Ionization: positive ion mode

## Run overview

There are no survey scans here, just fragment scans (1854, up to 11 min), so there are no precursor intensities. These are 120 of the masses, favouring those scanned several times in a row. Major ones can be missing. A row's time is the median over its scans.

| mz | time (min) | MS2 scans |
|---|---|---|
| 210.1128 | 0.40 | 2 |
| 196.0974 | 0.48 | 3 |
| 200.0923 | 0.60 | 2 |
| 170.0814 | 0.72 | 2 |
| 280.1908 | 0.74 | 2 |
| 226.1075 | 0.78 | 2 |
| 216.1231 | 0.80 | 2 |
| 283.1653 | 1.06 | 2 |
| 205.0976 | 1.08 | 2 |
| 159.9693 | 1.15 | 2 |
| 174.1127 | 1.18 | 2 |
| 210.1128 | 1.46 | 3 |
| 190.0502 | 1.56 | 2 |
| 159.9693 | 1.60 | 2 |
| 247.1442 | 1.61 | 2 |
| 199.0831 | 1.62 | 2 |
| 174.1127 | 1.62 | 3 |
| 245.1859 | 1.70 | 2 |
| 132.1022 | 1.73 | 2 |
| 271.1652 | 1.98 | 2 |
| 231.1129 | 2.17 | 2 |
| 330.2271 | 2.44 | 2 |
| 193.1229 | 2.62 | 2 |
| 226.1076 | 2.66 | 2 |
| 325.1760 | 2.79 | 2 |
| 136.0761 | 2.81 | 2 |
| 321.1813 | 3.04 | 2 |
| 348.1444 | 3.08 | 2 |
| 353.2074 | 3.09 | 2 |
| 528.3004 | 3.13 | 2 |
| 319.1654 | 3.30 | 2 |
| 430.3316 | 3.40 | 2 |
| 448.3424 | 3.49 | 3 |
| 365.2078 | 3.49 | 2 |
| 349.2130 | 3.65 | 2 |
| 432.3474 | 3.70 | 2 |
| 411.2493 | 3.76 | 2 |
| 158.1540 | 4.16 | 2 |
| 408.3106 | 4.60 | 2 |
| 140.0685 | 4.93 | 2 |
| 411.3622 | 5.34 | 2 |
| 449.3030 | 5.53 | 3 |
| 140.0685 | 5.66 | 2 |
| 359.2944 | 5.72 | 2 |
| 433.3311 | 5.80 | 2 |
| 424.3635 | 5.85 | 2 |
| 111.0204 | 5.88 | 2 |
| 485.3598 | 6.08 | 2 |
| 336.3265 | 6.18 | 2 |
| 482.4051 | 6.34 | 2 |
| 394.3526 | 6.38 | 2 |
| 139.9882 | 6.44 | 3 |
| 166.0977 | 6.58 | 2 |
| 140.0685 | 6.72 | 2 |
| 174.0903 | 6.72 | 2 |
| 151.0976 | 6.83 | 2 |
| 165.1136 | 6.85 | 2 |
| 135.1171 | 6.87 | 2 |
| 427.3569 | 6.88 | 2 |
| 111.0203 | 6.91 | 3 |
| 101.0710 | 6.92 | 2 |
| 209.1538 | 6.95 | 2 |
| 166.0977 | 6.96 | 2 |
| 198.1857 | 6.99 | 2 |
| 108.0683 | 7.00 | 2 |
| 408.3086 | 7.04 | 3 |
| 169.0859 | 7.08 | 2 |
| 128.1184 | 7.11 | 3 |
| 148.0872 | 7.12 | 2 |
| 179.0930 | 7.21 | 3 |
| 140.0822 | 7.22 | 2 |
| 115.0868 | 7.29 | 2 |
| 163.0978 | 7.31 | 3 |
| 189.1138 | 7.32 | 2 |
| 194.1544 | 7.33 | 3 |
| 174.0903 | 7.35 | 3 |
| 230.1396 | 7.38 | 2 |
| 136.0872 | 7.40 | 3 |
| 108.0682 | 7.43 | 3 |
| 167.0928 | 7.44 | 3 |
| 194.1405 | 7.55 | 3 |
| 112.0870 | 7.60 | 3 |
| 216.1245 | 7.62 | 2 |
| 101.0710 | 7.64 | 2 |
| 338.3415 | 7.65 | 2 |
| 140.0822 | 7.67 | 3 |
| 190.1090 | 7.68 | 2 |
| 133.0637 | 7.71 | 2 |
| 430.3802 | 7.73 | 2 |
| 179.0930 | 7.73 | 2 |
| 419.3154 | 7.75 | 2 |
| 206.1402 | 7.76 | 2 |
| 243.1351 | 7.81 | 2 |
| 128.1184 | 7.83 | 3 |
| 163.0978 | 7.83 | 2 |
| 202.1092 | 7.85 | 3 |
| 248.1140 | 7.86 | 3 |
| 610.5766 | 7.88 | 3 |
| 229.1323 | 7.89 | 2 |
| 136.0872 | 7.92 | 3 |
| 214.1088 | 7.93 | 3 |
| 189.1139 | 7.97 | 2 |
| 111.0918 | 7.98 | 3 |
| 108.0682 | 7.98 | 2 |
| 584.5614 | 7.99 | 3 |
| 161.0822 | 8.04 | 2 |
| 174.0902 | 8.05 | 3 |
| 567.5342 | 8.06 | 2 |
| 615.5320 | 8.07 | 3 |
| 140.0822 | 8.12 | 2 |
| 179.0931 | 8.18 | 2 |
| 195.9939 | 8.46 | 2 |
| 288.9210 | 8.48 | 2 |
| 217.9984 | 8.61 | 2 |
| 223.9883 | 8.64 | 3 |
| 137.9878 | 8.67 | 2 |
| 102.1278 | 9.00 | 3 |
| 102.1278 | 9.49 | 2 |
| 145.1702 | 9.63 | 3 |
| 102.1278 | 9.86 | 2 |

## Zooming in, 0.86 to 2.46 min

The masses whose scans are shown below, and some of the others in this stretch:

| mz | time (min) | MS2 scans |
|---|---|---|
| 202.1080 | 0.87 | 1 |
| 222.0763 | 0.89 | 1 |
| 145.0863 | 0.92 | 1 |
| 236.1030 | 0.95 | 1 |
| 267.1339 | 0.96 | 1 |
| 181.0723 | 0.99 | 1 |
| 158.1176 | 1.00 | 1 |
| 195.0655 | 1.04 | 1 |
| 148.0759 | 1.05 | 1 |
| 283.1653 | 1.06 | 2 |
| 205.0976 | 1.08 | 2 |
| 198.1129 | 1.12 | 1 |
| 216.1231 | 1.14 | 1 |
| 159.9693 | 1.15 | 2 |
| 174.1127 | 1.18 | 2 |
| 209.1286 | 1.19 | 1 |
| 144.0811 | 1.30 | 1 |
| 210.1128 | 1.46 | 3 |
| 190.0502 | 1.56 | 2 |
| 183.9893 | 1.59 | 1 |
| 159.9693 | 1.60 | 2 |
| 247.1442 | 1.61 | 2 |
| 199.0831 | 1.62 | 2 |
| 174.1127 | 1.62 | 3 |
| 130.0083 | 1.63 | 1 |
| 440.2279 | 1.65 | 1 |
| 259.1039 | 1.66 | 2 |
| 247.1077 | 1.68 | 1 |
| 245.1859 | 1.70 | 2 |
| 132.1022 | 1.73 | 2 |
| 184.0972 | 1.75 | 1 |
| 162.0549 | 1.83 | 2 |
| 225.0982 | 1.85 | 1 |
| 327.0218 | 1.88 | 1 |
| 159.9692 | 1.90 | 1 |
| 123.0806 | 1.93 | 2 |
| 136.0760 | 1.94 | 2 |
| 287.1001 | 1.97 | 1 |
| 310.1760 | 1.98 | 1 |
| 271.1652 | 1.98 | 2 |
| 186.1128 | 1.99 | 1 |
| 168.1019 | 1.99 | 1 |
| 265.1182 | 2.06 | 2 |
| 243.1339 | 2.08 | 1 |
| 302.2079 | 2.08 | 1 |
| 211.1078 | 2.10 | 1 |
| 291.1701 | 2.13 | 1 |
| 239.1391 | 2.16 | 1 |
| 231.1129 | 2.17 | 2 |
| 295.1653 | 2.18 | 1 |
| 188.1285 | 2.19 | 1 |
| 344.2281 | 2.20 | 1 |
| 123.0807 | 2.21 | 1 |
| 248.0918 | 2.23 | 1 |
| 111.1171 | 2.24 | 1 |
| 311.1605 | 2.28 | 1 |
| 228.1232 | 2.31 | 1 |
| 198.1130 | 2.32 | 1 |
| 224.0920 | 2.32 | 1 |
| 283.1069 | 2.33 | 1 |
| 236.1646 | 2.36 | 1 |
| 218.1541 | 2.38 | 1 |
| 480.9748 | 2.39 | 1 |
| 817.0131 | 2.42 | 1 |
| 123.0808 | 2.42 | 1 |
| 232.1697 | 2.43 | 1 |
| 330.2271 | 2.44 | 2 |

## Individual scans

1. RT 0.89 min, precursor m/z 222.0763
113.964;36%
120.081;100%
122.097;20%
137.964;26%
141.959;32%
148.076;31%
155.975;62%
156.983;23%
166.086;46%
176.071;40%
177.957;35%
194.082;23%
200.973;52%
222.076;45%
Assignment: Peaks explained: 176.071 C10H10NO2+, 166.086 C9H12NO2+, 148.076 C9H10NO+, 120.081 C8H10N+. Likely formula C11H11NO4 ([M+H]+, ion C11H12NO4+).
Structure candidates for C11H11NO4 [M+H]+, most likely first:
- 0.45 2-(oxaldehydoylamino)-3-phenylpropanoic acid, O=CC(=O)NC(Cc1ccccc1)C(=O)O
- 0.55 something else

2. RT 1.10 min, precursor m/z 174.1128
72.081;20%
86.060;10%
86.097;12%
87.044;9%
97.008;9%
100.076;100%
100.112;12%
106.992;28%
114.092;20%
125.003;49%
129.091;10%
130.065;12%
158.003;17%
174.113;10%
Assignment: Fragment formulas: 114.092 C6H12NO+, 100.076 C5H10NO+. Ion formula C8H16NO3+; adduct and structure open. Possibly formed in the source.

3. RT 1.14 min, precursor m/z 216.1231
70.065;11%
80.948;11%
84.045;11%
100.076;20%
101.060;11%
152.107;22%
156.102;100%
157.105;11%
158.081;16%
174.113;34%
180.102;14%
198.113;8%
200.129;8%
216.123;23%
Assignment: Peaks explained: 174.113 C8H16NO3+, 156.102 C8H14NO2+, 152.107 C9H14NO+. Likely formula C10H17NO4 ([M+H]+, ion C10H18NO4+).

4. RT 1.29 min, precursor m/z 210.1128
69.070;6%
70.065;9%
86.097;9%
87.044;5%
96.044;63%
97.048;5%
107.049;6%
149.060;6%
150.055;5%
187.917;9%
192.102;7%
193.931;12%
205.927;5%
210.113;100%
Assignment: Fragments: 192.102 C11H14NO2+, 107.049 C7H7O+, 96.044 C5H6NO+, 86.097 C5H12N+, 70.065 C4H8N+, 69.070 C5H9+. Ion formula C11H16NO3+; adduct and structure open.

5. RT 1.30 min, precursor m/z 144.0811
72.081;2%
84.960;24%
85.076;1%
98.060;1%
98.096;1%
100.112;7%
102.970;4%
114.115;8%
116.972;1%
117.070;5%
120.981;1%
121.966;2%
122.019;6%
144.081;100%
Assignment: Best ion formula, uncertain: C10H10N+. This spectrum alone may not be enough to confirm it.

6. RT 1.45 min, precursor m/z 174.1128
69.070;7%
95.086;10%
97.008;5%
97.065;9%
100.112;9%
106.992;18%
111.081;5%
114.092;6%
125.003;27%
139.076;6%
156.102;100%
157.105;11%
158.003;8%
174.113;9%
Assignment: Assigned ions: 156.102 C8H14NO2+, 139.076 C8H11O2+, 100.112 C6H14N+, 97.065 C6H9O+, 95.086 C7H11+, 69.070 C5H9+. Likely formula C8H15NO3 ([M+H]+, ion C8H16NO3+).
Structure candidates for C8H15NO3 [M+H]+, most likely first:
- 0.10 8-amino-3-oxooctanoic acid, NCCCCCC(=O)CC(=O)O
- 0.90 something else

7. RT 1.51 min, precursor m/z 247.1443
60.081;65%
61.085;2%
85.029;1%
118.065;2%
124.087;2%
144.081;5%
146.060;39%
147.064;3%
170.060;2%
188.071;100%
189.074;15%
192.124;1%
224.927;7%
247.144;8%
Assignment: The precursor loses C3H9N (trimethylamine) to 188.071. Characteristic ions: 60.081 protonated trimethylamine. [M+H]+, C14H18N2O2, C[N+](C)(C)C(Cc1c[nH]c2ccccc12)C(=O)[O-], Hypaphorine [level 2]

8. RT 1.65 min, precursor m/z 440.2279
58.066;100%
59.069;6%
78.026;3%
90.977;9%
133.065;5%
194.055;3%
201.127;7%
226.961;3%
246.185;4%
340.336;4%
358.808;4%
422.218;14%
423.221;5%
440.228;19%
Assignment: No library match. Ranked ion formulas (unconfirmed): C22H34NO8+, score 0.89. Assuming C22H34NO8+: fragment formulas: 422.218 C22H32NO7+, 201.127 C14H17O+, 133.065 C9H9O+, 58.066 C3H8N+. Precursor loses H2O to 422.218.

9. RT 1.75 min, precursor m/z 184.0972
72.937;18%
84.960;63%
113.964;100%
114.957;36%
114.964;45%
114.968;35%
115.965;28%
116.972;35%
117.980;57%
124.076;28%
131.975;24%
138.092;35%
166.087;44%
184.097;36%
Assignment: Assigned product ions: 166.087 C9H12NO2+, 138.092 C8H12NO+. Best ion formula, uncertain: C9H14NO3+. Much of the strong signal is not assigned to this ion.

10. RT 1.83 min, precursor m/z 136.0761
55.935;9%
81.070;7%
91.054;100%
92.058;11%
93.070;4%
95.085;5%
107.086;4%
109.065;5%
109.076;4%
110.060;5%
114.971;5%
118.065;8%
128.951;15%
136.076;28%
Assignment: Assigned product ions: 118.065 C8H8N+, 110.060 C6H8NO+, 109.065 C7H9O+, 91.054 C7H7+, 81.070 C6H9+. Ion formula C8H10NO+; adduct and structure open.

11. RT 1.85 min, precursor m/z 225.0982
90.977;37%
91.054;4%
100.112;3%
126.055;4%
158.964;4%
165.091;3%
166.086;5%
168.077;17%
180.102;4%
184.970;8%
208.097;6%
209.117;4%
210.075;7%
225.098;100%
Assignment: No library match. No formula scored well. By mass alone: 168.077 C7H10N3O2+, 126.055 C6H8NO2+, 100.112 C6H14N+, 91.054 C7H7+.

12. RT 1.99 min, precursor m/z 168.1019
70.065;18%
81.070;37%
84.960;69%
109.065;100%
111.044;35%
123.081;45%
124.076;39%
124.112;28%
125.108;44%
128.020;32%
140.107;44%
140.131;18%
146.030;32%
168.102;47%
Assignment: Fragments: 140.107 C8H14NO+, 123.081 C8H11O+, 109.065 C7H9O+. Best ion formula, uncertain: C9H14NO2+.

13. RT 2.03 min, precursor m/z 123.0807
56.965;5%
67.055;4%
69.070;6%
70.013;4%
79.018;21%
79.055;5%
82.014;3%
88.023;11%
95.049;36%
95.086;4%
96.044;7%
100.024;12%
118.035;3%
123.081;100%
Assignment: Fragment formulas: 95.086 C7H11+, 95.049 C6H7O+, 79.055 C6H7+, 79.018 C5H3O+, 69.070 C5H9+, 67.055 C5H7+. Ion formula C8H11O+; adduct and structure open. Possibly formed in the source.

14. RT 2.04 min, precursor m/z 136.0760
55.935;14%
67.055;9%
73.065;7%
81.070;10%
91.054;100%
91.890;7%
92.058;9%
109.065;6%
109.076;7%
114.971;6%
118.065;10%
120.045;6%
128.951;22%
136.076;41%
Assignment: Fragment formulas: 118.065 C8H8N+, 91.054 C7H7+, 81.070 C6H9+. Ion formula C8H10NO+; adduct and structure open.

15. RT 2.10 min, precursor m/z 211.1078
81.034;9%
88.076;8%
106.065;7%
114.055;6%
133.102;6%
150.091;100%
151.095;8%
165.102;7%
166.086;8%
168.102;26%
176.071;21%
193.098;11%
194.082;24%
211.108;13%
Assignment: Fragments: 194.082 C10H12NO3+, 193.098 C10H13N2O2+, 176.071 C10H10NO2+, 168.102 C9H14NO2+, 150.091 C9H12NO+, 81.034 C5H5O+. Likely formula C10H14N2O3 ([M+H]+, ion C10H15N2O3+).
Structure candidates for C10H14N2O3 [M+H]+, most likely first:
- 0.10 NC(=O)c1ccn(CCCCC(=O)O)c1 (in silico)
- 0.90 something else

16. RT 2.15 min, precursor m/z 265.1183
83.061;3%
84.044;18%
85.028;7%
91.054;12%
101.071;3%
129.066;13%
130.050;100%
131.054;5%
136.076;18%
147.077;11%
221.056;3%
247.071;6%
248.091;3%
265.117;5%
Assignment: Assigned ions: 136.076 C8H10NO+, 130.050 C5H8NO3+. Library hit: Phenylacetylglutamine; C13H16N2O4; [M+H]+; NC(=O)CCC(NC(=O)Cc1ccccc1)C(=O)O.

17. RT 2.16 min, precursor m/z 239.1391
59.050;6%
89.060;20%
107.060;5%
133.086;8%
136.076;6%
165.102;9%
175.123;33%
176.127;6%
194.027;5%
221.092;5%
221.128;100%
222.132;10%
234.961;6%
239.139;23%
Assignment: Likely formula C12H18N2O3 ([M+H]+, ion C12H19N2O3+).

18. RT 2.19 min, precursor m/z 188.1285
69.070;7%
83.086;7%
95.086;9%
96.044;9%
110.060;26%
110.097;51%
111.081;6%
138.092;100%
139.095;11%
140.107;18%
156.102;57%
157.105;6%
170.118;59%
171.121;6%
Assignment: Ion formula C9H18NO3+; adduct and structure open.

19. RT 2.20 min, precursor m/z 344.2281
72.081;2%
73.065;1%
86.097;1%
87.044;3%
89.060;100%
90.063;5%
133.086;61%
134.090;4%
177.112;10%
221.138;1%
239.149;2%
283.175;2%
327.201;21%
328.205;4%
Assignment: Peaks explained: 327.201 C14H31O8+, 177.112 C8H17O4+, 133.086 C6H13O3+, 89.060 C4H9O2+. Best structure, with high confidence: heptaethylene glycol, OCCOCCOCCOCCOCCOCCOCCO (C14H30O8, [M+NH4]+).
Structure candidates for C14H30O8 [M+NH4]+, most likely first:
- 0.96 heptaethylene glycol, OCCOCCOCCOCCOCCOCCOCCO
- 0.04 something else

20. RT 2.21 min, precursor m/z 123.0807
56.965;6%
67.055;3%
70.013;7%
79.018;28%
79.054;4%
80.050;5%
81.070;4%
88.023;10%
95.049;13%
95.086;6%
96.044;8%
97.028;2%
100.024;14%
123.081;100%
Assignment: Fragment formulas: 95.086 C7H11+, 95.049 C6H7O+, 79.018 C5H3O+. Likely formula C8H10O ([M+H]+, ion C8H11O+).

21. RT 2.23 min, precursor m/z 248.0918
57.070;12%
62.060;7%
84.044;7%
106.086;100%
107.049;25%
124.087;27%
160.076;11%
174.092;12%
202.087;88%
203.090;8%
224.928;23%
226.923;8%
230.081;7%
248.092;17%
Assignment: Peaks explained: 202.087 C12H12NO2+, 107.049 C7H7O+. Best ion formula, uncertain: C13H14NO4+.

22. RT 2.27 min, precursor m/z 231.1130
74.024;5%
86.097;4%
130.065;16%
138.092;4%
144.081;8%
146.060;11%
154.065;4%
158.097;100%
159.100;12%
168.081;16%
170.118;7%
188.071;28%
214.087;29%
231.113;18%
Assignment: Neutral losses: H3N (ammonia) to 214.087. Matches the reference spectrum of Tetrahydroharman-3-carboxylic acid. Formula C13H14N2O2, ion [M+H]+, structure C1(C)NC(C(=O)O)Cc2c1[nH]c1ccccc21.

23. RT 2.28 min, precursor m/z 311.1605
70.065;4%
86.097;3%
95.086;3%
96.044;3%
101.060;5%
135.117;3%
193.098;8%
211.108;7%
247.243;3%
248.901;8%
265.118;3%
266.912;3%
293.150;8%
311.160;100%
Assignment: Best ion formula, uncertain: C15H23N2O5+. This scan alone may not settle the call.

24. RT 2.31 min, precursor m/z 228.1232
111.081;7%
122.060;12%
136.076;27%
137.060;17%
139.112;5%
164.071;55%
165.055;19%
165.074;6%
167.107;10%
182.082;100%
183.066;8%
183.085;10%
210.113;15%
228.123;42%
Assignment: Fragment formulas: 182.082 C9H12NO3+, 164.071 C9H10NO2+, 136.076 C8H10NO+. Ion formula C11H18NO4+; adduct and structure open.

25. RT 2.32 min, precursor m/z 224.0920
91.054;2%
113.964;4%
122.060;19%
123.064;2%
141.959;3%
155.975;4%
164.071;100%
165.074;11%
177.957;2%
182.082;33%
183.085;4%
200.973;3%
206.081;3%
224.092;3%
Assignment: Peaks explained: 182.082 C9H12NO3+, 164.071 C9H10NO2+, 122.060 C7H8NO+. Likely formula C11H13NO4 ([M+H]+, ion C11H14NO4+). Likely class: Phenylpropanoic acids.
Structure candidates for C11H13NO4 [M+H]+, most likely first:
- 0.26 3-(3-acetamido-4-hydroxyphenyl)propanoic acid, CC(=O)Nc1cc(CCC(=O)O)ccc1O
- 0.74 something else

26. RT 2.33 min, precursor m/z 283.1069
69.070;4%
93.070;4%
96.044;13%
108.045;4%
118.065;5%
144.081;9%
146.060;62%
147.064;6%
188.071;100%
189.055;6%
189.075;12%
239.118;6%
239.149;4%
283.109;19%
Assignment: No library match. No formula scored well. By mass alone: 144.081 C10H10N+, 96.044 C5H6NO+.

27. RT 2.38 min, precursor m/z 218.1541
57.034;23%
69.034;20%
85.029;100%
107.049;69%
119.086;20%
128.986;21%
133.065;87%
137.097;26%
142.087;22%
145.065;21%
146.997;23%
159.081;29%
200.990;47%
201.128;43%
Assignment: Fragments: 133.065 C9H9O+, 107.049 C7H7O+. Ion formula C14H20NO+; adduct and structure open.

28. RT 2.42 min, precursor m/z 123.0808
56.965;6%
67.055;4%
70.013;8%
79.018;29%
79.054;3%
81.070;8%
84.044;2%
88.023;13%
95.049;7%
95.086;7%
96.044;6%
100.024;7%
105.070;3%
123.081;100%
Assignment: Fragments: 95.049 C6H7O+, 81.070 C6H9+, 79.018 C5H3O+. Likely formula C8H10O ([M+H]+, ion C8H11O+).

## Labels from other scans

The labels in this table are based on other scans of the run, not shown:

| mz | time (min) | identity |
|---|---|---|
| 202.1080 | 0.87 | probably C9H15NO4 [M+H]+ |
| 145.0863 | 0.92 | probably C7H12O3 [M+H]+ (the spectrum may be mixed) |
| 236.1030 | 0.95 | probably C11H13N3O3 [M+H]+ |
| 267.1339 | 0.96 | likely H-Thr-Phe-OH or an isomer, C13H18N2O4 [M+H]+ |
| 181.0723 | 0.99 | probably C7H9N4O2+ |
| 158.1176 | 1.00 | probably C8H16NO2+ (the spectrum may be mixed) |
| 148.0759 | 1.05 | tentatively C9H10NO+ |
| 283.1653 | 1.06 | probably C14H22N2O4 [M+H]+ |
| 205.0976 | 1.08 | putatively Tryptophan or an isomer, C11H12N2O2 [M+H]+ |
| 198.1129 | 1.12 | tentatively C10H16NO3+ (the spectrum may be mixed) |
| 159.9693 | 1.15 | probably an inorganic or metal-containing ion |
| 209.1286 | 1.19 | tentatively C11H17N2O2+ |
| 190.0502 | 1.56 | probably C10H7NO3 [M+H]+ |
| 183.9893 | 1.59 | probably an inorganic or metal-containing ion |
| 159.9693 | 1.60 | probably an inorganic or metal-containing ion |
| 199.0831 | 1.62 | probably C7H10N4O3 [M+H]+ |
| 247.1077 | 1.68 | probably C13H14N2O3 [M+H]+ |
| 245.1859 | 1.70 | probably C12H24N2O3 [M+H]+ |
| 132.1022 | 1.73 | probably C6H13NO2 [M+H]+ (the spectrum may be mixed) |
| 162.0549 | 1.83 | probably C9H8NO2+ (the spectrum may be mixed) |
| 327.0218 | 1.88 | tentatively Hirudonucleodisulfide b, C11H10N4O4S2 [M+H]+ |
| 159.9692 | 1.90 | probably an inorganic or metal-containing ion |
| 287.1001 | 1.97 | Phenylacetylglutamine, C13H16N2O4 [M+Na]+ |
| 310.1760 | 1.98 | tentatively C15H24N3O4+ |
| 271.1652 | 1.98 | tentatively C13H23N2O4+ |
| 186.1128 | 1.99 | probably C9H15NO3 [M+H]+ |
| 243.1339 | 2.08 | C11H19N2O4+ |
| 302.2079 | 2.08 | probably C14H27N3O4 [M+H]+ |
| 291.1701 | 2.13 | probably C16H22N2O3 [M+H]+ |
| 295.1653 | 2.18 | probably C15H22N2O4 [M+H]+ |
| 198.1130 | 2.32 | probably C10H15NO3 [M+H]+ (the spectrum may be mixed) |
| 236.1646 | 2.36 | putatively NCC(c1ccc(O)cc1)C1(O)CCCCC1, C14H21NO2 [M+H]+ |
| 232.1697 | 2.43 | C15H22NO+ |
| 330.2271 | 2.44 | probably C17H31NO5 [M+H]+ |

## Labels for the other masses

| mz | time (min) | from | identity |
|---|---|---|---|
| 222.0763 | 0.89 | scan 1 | probably C11H11NO4 [M+H]+ |
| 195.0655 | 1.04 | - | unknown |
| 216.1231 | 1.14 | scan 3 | probably C10H17NO4 [M+H]+ |
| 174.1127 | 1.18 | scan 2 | C8H16NO3+ |
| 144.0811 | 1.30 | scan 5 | tentatively C10H10N+ |
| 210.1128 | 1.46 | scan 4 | C11H16NO3+ |
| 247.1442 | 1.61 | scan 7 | putatively Hypaphorine, C14H18N2O2 [M+H]+ |
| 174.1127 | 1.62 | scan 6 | probably C8H15NO3 [M+H]+ |
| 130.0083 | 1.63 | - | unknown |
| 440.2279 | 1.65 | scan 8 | unknown |
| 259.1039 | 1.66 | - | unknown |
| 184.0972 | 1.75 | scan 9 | tentatively C9H14NO3+ (the spectrum may be mixed) |
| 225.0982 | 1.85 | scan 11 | unknown |
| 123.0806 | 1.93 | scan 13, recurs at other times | C8H11O+ (perhaps background, or a peak's tail) |
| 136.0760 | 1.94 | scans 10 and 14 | C8H10NO+ |
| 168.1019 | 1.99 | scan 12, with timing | probably [M+H-H2O]+ of the molecule that gives 186.1128 (C9H15NO3) |
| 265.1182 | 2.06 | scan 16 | putatively Phenylacetylglutamine, C13H16N2O4 [M+H]+ |
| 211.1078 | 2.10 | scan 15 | probably C10H14N2O3 [M+H]+ |
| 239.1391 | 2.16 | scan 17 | probably C12H18N2O3 [M+H]+ |
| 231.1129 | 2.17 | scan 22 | putatively Tetrahydroharman-3-carboxylic acid, C13H14N2O2 [M+H]+ |
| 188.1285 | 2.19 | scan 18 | C9H18NO3+ |
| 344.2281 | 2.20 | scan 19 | heptaethylene glycol, C14H30O8 [M+NH4]+, usually a lab contaminant |
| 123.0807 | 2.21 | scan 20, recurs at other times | probably C8H10O [M+H]+ (perhaps background, or a peak's tail) |
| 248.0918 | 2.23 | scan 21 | tentatively C13H14NO4+ |
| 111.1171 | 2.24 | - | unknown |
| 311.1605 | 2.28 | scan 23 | tentatively C15H23N2O5+ |
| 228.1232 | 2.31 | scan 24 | C11H18NO4+ |
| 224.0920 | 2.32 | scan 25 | probably C11H13NO4 [M+H]+ |
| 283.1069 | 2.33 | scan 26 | unknown |
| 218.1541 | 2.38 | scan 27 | C14H20NO+ |
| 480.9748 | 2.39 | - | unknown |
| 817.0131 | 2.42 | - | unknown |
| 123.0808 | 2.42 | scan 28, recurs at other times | probably C8H10O [M+H]+ (perhaps background, or a peak's tail) |

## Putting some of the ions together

- At 1.99 min, 2 masses probably come from one molecule, C9H15NO3: 186.1128 [M+H]+ and 168.1019 [M+H-H2O]+.